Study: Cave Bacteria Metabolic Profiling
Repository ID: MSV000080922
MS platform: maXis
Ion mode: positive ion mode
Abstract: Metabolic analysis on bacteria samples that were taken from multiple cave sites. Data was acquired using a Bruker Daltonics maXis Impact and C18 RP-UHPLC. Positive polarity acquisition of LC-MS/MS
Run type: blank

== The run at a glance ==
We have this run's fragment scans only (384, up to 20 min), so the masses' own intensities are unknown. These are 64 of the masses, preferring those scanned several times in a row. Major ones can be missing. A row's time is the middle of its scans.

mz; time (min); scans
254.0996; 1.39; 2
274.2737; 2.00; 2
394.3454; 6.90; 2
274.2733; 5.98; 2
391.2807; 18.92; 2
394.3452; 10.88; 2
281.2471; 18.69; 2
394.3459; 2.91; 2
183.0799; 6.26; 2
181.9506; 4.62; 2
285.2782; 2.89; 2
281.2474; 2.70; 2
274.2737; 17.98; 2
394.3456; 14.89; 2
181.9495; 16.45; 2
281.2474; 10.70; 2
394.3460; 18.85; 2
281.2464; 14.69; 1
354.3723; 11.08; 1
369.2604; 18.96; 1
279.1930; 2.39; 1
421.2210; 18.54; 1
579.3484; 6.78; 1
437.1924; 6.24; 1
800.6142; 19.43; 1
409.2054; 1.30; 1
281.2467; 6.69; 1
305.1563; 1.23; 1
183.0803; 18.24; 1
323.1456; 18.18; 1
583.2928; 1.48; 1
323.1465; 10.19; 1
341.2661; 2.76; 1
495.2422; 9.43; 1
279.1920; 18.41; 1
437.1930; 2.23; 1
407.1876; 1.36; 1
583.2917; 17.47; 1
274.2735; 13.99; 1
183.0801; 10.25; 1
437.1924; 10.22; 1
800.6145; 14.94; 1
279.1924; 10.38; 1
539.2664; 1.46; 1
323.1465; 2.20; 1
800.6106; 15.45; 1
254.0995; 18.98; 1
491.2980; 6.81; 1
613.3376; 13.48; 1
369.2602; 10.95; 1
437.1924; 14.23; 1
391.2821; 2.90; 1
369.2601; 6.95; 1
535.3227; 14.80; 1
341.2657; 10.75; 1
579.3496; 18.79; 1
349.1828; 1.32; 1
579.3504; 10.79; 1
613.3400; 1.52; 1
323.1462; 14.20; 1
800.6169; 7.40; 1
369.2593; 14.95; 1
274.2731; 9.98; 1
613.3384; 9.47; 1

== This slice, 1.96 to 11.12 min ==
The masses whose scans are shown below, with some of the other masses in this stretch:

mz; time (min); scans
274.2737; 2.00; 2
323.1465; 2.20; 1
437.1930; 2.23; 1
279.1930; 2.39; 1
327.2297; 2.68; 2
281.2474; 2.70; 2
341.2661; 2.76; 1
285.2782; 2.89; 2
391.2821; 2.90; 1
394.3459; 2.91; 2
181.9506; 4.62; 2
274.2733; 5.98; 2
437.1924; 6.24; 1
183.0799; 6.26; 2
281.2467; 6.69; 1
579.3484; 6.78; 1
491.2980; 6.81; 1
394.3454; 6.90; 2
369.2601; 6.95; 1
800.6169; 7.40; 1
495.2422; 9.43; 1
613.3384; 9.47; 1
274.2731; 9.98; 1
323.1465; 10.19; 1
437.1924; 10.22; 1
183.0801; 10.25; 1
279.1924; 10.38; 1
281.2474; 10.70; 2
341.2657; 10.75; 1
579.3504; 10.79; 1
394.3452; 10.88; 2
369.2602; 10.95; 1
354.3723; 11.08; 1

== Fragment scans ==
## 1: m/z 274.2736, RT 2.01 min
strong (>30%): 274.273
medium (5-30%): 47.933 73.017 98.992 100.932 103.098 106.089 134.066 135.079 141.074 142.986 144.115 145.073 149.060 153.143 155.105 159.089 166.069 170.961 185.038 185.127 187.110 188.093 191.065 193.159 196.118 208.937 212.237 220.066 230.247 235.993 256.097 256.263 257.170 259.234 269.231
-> Ion formula probably C16H36NO2+.

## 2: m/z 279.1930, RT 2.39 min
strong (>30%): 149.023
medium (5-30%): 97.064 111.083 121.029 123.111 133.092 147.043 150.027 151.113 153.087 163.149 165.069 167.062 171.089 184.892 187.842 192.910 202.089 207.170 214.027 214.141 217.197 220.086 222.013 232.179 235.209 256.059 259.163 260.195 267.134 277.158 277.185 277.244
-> Tentative formulas, best first: C17H27O3+, score 0.16. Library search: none.

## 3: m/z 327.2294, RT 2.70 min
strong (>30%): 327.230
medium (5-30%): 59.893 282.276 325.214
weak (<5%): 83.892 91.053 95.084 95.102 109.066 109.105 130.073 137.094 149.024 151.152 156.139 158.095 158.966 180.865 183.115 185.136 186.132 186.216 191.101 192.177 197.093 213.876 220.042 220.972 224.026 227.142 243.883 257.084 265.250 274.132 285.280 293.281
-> Ion formula C20H32NaO2+; adduct and structure open. Another ion of the same compound would help confirm this.

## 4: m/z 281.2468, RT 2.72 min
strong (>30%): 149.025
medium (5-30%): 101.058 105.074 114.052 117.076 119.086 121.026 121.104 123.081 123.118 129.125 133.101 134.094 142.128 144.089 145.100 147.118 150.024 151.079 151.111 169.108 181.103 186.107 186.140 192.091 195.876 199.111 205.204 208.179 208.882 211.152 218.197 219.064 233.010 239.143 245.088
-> By mass alone: 123.118 C9H15+. No formula scored well. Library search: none.

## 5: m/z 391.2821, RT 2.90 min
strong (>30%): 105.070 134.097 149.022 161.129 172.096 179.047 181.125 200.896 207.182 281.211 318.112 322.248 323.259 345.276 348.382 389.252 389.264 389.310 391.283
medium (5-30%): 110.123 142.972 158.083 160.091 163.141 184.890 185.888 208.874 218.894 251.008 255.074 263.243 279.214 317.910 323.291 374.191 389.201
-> Ion formula probably C24H39O4+. This scan alone may not settle the call. Some main peaks are unassigned, so the spectrum may be mixed.

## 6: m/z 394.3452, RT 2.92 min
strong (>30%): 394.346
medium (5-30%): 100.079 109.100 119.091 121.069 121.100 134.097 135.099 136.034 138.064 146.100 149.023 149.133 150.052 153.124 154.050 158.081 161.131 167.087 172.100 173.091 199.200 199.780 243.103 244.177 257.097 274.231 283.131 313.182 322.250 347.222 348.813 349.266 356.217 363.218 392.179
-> Ion formula probably C28H44N+. This scan alone may not settle the call.

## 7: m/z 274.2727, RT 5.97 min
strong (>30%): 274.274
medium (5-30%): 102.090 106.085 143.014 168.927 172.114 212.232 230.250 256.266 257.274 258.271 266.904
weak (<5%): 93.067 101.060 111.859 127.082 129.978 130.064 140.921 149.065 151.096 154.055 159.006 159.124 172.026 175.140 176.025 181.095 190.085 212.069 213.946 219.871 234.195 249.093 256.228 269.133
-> Ion formula probably C16H36NO2+.

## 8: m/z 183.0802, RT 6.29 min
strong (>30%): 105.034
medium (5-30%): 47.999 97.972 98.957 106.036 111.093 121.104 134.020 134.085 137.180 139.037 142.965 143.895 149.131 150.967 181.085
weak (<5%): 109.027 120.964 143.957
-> Likely formula C13H10O ([M+H]+, ion C13H11O+).
Possible structures for C13H10O [M+H]+ (probability):
- Benzophenone, O=C(c1ccccc1)c1ccccc1 43%
- something else 57%
Peak assignments:
- m/z 105.034 C7H5O+ loss of C6H6

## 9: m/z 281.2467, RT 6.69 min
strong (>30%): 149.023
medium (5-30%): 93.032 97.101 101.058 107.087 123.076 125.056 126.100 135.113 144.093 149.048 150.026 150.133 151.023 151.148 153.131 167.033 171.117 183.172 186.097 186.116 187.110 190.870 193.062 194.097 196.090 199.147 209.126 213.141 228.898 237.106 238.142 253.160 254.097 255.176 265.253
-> By mass alone: 107.087 C8H11+, 97.101 C7H13+. No formula scored well. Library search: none.

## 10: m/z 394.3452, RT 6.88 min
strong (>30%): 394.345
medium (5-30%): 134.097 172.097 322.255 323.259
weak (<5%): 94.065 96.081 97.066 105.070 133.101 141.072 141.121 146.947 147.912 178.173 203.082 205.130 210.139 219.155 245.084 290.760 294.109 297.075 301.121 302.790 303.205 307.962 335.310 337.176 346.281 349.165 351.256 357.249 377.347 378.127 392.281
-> [M+H]+ of C28H43N, probably DODPA, CC(C)(C)CC(C)(C)c1ccc(Nc2ccc(C(C)(C)CC(C)(C)C)cc2)cc1.

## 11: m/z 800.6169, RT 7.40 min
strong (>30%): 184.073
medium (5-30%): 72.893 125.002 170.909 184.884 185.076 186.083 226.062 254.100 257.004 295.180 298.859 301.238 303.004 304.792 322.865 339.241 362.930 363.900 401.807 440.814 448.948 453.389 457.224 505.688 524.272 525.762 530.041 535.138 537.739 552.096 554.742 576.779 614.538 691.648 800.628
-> Ion formula C45H87NO8P+; adduct and structure open. Likely class: Glycerophospholipids.
Peak assignments:
- m/z 301.238 C17H33O4+
- m/z 226.062 C10H13NO3P+
- m/z 184.073 C5H15NO4P+

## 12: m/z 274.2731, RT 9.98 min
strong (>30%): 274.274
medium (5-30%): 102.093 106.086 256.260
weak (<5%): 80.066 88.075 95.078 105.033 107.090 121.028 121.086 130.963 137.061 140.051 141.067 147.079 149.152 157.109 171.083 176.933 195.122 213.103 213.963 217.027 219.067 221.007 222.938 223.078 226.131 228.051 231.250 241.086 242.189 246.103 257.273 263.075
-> Ion formula probably C16H36NO2+.

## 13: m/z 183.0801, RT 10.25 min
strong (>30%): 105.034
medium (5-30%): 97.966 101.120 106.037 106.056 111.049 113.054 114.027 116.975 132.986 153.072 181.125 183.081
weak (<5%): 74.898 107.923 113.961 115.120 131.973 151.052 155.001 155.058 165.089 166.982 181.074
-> Likely formula C13H10O ([M+H]+, ion C13H11O+). This scan alone may not settle the call.
Possible structures for C13H10O [M+H]+ (probability):
- Benzophenone, O=C(c1ccccc1)c1ccccc1 35%
- something else 65%
Peak assignments:
- m/z 183.081 C13H11O+ precursor
- m/z 105.034 C7H5O+ loss of C6H6

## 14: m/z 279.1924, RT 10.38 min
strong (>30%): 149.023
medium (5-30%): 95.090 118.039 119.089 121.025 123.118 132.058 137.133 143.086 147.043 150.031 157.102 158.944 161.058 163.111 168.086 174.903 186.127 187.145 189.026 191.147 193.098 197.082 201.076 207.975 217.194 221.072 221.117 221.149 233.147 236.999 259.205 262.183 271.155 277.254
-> By mass alone: 137.133 C10H17+, 123.118 C9H15+. Tentative formulas, best first: C17H27O3+, score 0.11. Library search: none.

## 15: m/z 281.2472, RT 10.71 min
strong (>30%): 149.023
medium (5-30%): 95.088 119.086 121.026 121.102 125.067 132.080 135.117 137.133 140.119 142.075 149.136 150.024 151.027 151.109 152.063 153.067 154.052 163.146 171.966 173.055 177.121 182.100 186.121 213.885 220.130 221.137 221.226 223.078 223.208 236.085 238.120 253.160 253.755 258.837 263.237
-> Ion formula probably C18H33O2+. Some main peaks are unassigned, so the spectrum may be mixed.

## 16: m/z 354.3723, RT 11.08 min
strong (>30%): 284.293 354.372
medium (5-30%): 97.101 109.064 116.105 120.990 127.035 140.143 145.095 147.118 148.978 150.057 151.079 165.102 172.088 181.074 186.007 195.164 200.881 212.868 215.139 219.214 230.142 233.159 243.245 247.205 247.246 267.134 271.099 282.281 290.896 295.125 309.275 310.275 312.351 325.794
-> By mass alone: 140.143 C9H18N+, 97.101 C7H13+. No formula scored well. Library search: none.

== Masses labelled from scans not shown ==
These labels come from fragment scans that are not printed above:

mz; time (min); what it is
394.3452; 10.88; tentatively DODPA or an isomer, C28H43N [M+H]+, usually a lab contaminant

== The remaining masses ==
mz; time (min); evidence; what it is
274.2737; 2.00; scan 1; tentatively C16H36NO2+
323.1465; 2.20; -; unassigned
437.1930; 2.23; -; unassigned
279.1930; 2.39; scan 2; unassigned
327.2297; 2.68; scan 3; probably C20H32NaO2+
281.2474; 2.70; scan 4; unassigned
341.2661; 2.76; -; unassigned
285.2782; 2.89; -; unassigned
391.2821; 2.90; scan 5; tentatively C24H39O4+ (the spectrum may be mixed)
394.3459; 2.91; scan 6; tentatively C28H44N+
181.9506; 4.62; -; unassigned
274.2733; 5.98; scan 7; tentatively C16H36NO2+
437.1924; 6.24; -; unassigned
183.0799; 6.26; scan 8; probably C13H10O [M+H]+
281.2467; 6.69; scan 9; unassigned
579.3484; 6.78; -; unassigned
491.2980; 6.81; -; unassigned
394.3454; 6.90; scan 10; likely DODPA, C28H43N [M+H]+, usually a lab contaminant
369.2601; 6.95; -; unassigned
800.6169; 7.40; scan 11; C45H87NO8P+
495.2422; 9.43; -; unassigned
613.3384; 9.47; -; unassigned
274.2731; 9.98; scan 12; tentatively C16H36NO2+
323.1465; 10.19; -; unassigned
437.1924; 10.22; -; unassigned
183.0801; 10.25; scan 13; probably C13H10O [M+H]+
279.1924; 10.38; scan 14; unassigned
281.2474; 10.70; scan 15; tentatively C18H33O2+ (the spectrum may be mixed)
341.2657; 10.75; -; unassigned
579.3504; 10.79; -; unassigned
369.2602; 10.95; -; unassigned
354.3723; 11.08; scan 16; unassigned